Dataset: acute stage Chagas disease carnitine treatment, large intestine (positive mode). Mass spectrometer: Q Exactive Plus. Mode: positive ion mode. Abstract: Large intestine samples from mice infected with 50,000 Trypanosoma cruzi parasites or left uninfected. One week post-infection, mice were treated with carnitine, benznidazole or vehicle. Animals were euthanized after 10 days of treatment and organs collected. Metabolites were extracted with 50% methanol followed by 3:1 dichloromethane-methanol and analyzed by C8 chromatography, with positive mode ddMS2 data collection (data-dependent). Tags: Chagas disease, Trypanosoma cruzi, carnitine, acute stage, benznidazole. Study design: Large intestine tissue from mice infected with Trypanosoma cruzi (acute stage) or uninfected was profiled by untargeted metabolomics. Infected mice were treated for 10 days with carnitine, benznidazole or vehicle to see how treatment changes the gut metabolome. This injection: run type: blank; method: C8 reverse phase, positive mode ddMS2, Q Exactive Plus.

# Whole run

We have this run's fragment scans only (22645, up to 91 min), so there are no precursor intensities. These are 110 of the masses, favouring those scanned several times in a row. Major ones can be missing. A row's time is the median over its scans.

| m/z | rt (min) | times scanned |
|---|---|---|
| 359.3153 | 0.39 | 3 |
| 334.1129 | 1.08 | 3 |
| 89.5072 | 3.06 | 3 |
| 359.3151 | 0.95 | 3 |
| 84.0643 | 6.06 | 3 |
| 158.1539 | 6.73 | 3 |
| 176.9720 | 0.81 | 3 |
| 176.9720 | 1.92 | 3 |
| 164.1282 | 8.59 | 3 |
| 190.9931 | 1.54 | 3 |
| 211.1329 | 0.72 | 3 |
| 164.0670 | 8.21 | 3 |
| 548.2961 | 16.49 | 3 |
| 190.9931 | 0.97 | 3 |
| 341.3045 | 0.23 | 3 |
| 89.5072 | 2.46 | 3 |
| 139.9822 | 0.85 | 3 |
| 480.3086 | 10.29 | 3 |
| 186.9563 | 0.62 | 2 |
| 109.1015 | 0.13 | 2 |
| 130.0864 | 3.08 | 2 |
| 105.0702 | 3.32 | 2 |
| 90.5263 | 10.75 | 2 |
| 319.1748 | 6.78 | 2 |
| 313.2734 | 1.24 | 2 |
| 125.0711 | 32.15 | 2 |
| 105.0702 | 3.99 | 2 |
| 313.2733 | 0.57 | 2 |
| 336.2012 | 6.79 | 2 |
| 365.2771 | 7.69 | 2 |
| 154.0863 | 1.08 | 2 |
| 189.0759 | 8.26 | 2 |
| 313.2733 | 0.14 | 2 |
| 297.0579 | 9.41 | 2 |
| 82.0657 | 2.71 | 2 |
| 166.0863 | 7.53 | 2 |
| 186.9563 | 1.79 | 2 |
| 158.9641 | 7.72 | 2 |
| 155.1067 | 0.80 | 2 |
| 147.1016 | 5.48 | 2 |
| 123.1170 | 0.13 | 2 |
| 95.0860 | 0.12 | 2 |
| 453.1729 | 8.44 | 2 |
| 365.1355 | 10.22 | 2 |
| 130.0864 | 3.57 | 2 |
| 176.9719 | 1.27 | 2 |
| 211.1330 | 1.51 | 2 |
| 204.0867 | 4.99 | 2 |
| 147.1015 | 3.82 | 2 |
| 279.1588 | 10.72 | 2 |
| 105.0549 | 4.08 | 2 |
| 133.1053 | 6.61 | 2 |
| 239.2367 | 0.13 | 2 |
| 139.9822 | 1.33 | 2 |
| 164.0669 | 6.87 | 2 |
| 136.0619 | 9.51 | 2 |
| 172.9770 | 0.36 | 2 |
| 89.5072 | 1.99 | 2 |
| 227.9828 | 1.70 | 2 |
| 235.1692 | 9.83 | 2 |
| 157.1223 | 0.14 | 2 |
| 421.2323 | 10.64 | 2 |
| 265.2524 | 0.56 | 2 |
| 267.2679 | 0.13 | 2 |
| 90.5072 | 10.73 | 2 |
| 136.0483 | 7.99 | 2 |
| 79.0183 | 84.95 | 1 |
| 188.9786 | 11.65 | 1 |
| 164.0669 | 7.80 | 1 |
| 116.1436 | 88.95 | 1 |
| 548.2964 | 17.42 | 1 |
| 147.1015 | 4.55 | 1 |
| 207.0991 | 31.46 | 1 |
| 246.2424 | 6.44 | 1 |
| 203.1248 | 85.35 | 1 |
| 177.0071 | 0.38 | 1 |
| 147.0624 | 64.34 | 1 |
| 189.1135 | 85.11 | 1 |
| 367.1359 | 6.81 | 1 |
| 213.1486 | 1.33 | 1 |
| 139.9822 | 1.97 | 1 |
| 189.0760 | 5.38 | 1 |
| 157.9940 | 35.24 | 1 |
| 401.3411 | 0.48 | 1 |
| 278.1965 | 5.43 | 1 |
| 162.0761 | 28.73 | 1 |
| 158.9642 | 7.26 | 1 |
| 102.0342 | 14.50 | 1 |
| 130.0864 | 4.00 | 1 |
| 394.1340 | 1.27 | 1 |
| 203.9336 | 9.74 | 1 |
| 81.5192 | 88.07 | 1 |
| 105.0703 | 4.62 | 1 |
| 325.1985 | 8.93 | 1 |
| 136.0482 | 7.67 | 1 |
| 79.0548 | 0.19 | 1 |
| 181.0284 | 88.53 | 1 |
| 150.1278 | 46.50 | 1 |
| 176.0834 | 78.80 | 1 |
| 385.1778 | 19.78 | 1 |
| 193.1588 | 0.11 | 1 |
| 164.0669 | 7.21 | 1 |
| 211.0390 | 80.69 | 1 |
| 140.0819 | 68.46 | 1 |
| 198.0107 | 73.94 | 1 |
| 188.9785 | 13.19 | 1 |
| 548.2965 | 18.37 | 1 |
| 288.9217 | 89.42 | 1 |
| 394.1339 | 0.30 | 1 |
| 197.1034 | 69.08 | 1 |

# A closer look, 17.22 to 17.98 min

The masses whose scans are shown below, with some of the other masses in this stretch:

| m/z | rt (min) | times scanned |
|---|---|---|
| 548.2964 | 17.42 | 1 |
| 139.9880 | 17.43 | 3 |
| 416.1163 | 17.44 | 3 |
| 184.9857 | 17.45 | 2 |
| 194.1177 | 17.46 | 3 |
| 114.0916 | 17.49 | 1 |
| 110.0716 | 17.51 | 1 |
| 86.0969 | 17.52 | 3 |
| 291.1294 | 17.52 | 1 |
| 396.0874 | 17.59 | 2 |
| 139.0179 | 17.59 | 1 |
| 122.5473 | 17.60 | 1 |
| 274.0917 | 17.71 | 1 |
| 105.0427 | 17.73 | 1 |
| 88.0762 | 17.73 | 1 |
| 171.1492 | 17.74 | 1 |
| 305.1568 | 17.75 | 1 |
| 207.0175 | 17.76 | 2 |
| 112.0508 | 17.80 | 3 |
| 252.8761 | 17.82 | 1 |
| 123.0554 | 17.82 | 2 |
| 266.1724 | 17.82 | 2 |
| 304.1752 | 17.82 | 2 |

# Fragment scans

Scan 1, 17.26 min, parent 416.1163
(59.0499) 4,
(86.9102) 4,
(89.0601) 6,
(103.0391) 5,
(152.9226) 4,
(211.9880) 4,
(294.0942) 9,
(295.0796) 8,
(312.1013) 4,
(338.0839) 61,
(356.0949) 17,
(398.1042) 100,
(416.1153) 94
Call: Likely formula C15H23NO11 ([M+Na]+, ion C15H23NNaO11+).

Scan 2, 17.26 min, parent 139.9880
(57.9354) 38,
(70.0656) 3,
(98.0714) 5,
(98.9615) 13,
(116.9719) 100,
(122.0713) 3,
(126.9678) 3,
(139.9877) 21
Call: Reads as inorganic or metal-containing ion.

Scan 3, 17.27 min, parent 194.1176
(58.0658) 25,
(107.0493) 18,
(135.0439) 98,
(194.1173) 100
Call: Tentatively (4-carboxyphenyl)methyl-trimethylazanium, C[N+](C)(C)Cc1ccc(C(=O)O)cc1 (C11H16NO2, [M]+).
Peak formulas, by exact mass: 58.0658: C3H8N+; 107.0493: C7H7O+ loss of C4H9NO; 135.0439: C8H7O2+ loss of C3H9N; 194.1173: C11H16NO2+ (precursor)
Ranked candidates for C11H16NO2 [M]+: (4-carboxyphenyl)methyl-trimethylazanium, C[N+](C)(C)Cc1ccc(C(=O)O)cc1: 58%; (3-carboxyphenyl)methyl-trimethylazanium, C[N+](C)(C)Cc1cccc(C(=O)O)c1: 6%; none of these: 36%

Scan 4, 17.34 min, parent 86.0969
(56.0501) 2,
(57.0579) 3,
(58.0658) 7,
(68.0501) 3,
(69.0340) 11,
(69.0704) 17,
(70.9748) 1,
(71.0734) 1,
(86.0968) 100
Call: Losses from the precursor: NH3 to 69.0704, C2H4 to 58.0658.

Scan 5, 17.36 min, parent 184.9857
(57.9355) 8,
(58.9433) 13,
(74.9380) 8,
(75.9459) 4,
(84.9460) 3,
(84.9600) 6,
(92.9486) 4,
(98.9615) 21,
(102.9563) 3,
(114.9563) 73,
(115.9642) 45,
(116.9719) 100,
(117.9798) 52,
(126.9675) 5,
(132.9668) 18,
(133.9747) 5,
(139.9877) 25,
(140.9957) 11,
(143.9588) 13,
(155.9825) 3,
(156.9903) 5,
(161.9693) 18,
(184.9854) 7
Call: Reads as inorganic or metal-containing ion.

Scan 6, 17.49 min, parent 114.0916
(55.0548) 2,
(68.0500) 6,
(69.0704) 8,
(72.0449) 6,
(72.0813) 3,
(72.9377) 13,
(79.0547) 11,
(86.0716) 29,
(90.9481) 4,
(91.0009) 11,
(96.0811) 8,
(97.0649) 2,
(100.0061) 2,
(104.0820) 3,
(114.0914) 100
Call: Tentatively Caprolactam, OC1=NCCCCC1 (C6H11NO, [M+H]+).

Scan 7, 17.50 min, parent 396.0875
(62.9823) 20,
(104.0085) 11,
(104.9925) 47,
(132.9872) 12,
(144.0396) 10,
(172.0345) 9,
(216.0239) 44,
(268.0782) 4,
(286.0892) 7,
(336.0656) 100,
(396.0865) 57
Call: Losses from the precursor: C2H4O2 to 336.0656, C6H12O6 to 216.0239.

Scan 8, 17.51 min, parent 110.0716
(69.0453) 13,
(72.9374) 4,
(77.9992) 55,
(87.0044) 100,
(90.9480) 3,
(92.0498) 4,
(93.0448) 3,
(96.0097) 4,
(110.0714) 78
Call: Likely formula C5H7N3 ([M+H]+, ion C5H8N3+). Some main peaks are unassigned, so the spectrum may be mixed.

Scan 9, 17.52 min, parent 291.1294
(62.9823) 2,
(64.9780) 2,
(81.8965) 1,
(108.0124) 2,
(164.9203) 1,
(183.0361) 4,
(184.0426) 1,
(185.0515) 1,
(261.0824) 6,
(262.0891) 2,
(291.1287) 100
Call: Likely Ethyltriphenylphosphonium, CC[P+](c1ccccc1)(c1ccccc1)c1ccccc1 (C20H20P, [M]+). This scan alone may not settle the call.
Peak formulas, by exact mass: 108.0124: C6H5P+•; 183.0361: C12H8P+; 185.0515: C12H10P+; 261.0824: C18H14P+ loss of C2H6; 291.1287: C20H20P+ (precursor)
Ranked candidates for C20H20P [M]+: Ethyltriphenylphosphonium, CC[P+](c1ccccc1)(c1ccccc1)c1ccccc1: 70%; CC[P+]1(c2ccccc2)C2=C(C=CCC2)c2ccccc21 (in silico): 4%; none of these: 26%

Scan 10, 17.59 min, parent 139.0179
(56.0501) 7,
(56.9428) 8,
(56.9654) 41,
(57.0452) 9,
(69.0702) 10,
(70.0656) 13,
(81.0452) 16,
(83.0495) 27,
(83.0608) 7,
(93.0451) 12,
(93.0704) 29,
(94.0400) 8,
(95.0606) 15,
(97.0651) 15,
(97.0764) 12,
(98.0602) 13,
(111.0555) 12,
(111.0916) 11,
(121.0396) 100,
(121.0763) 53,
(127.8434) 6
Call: Small ions: 94.0400 C4H4N3+.

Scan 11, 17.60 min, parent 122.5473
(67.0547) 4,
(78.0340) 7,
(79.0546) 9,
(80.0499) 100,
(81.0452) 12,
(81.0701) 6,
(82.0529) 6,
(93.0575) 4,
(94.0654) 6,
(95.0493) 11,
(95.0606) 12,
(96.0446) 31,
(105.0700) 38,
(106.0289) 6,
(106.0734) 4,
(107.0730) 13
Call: Not annotated.

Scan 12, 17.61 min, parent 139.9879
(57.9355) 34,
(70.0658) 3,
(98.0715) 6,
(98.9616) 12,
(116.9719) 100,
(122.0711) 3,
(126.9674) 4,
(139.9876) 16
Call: Reads as inorganic or metal-containing ion.

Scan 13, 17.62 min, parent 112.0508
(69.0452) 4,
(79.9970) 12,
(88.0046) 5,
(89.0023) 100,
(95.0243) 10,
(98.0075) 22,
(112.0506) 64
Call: Tentative composition C4H6N3O+. Some main peaks are unassigned, so the spectrum may be mixed.

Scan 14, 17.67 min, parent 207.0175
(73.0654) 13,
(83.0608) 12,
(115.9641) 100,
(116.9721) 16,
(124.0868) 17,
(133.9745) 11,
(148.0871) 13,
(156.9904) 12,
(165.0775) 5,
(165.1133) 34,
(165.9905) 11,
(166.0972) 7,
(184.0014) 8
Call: Small ions: 83.0608 C4H7N2+.

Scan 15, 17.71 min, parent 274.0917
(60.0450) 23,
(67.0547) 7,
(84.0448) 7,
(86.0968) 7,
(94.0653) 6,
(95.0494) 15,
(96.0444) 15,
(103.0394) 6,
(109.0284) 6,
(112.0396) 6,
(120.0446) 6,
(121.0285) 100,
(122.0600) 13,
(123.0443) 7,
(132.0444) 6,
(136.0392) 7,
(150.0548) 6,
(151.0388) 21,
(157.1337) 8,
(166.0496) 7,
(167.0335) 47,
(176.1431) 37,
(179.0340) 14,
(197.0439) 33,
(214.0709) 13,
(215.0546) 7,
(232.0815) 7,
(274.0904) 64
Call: Losses from the precursor: C2H4O2 to 214.0709. Small ions: 166.0496 C8H8NO3+, 123.0443 C7H7O2+, 122.0600 C7H8NO+, 112.0396 C5H6NO2+, 109.0284 C6H5O2+, 103.0394 C4H7O3+, 96.0444 C5H6NO+, 95.0494 C6H7O+, 94.0653 C6H8N+, 86.0968 C5H12N+, 84.0448 C4H6NO+, 67.0547 C5H7+.

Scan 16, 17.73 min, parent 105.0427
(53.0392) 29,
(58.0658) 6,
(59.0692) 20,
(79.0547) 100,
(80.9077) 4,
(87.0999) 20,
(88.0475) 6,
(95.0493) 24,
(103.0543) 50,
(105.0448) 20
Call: Unassigned.

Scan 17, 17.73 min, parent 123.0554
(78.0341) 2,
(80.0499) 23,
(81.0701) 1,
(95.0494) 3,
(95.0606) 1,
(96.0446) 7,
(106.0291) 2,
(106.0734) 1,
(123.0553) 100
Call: Likely Nicotinamide, NC(=O)c1cccnc1 (C6H6N2O, [M+H]+).
Peak formulas, by exact mass: 78.0341: C5H4N+ loss of CH3NO; 80.0499: C5H6N+ loss of HNCO; 95.0606: C5H7N2+ loss of CO; 96.0446: C5H6NO+ loss of HCN; 106.0291: C6H4NO+ loss of NH3; 123.0553: C6H7N2O+ (precursor)
Ranked candidates for C6H6N2O [M+H]+: Nicotinamide, NC(=O)c1cccnc1: 88%; none of these: 12%

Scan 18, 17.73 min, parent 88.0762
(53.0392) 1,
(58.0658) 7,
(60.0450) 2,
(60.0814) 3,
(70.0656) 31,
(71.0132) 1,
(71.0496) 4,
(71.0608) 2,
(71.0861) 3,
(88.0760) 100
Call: Likely formula C4H9NO ([M+H]+, ion C4H10NO+).
Peak formulas, by exact mass: 53.0392: C4H5+ loss of H2O + NH3; 58.0658: C3H8N+ loss of CH2O; 60.0450: C2H6NO+ loss of C2H4; 60.0814: C3H10N+ loss of CO; 70.0656: C4H8N+ loss of H2O; 71.0496: C4H7O+ loss of NH3; 88.0760: C4H10NO+ (precursor)
Ranked candidates for C4H9NO [M+H]+: 2-methylazetidin-2-ol, CC1(O)CCN1: 7%; 3-aminobut-3-en-2-ol, C=C(N)C(C)O: 5%; 1-imino-2-methylpropan-2-ol, CC(C)(O)C=N: 3%; none of these: 85%

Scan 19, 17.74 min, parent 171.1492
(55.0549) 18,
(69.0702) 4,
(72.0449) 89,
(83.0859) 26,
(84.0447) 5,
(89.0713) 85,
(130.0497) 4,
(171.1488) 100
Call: Tentatively 3-Cyclohexyl-1,1-dimethylurea, CN(C)C(=O)NC1CCCCC1 (C9H18N2O, [M+H]+).
Peak formulas, by exact mass: 55.0549: C4H7+; 69.0702: C5H9+; 72.0449: C3H6NO+ loss of C6H13N; 83.0859: C6H11+ loss of C3H8N2O; 84.0447: C4H6NO+ loss of C5H13N; 89.0713: C3H9N2O+ loss of C6H10; 171.1488: C9H19N2O+ (precursor)
Ranked candidates for C9H18N2O [M+H]+: 3-Cyclohexyl-1,1-dimethylurea, CN(C)C(=O)NC1CCCCC1: 55%; none of these: 45%

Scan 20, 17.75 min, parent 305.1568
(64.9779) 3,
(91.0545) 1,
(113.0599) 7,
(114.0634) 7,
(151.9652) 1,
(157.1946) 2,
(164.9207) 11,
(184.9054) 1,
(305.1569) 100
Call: Small ions: 113.0599 C6H9O2+, 91.0545 C7H7+.

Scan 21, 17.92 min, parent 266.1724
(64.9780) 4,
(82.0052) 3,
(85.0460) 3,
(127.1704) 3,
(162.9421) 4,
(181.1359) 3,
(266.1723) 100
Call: Ion formula C13H25NNaO3+; adduct and structure open. Another ion of the same compound would help confirm this.

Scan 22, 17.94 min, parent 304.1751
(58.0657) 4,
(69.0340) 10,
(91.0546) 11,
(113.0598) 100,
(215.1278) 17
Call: Likely C=C(C)C(=O)OCCOCCOCCOC(=O)C(=C)C (C14H22O6, [M+NH4]+). Likely class: Carboxylic acids and derivatives.
Peak formulas, by exact mass: 69.0340: C4H5O+; 91.0546: C7H7+; 113.0598: C6H9O2+; 215.1278: C11H19O4+ loss of C3H7NO2
Ranked candidates for C14H22O6 [M+NH4]+: C=C(C)C(=O)OCCOCCOCCOC(=O)C(=C)C: 74%; none of these: 26%

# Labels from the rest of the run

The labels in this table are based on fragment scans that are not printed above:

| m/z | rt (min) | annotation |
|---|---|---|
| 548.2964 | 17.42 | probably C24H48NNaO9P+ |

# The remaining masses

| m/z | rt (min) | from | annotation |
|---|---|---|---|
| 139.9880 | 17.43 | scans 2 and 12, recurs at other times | probably an inorganic or metal-containing ion (perhaps background, or a peak's tail) |
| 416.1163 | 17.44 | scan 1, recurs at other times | probably C15H23NO11 [M+Na]+ (perhaps background, or a peak's tail) |
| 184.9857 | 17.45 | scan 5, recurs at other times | probably an inorganic or metal-containing ion (perhaps background, or a peak's tail) |
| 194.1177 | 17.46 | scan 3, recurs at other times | tentatively (4-carboxyphenyl)methyl-trimethylazanium, C11H16NO2 [M]+, usually a lab contaminant (perhaps background, or a peak's tail) |
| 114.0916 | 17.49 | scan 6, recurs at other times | tentatively Caprolactam, C6H11NO [M+H]+, usually a lab contaminant (perhaps background, or a peak's tail) |
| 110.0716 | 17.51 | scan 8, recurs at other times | probably C5H7N3 [M+H]+ (the spectrum may be mixed) (perhaps background, or a peak's tail) |
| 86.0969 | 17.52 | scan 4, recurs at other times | unknown (perhaps background, or a peak's tail) |
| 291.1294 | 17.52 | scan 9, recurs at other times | likely Ethyltriphenylphosphonium, C20H20P [M]+, usually a lab contaminant (perhaps background, or a peak's tail) |
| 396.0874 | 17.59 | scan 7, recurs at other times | unknown (perhaps background, or a peak's tail) |
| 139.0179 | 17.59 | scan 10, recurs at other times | unknown (perhaps background, or a peak's tail) |
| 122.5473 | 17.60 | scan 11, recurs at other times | unknown (perhaps background, or a peak's tail) |
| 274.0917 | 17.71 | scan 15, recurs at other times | unknown (perhaps background, or a peak's tail) |
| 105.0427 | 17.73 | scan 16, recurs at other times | unknown (perhaps background, or a peak's tail) |
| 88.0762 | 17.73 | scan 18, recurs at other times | probably C4H9NO [M+H]+ (perhaps background, or a peak's tail) |
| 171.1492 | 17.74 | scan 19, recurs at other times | tentatively 3-Cyclohexyl-1,1-dimethylurea, C9H18N2O [M+H]+ (perhaps background, or a peak's tail) |
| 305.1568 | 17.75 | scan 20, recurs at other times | unknown (perhaps background, or a peak's tail) |
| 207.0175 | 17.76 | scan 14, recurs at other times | unknown (perhaps background, or a peak's tail) |
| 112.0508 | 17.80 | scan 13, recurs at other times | tentatively C4H6N3O+ (the spectrum may be mixed) (perhaps background, or a peak's tail) |
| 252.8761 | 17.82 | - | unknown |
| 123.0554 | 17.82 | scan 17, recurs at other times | likely Nicotinamide, C6H6N2O [M+H]+ (perhaps background, or a peak's tail) |
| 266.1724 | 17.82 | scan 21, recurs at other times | probably C13H25NNaO3+ (perhaps background, or a peak's tail) |
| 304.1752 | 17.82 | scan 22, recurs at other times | likely C=C(C)C(=O)OCCOCCOCCOC(=O)C(=C)C, C14H22O6 [M+NH4]+, usually a lab contaminant (perhaps background, or a peak's tail) |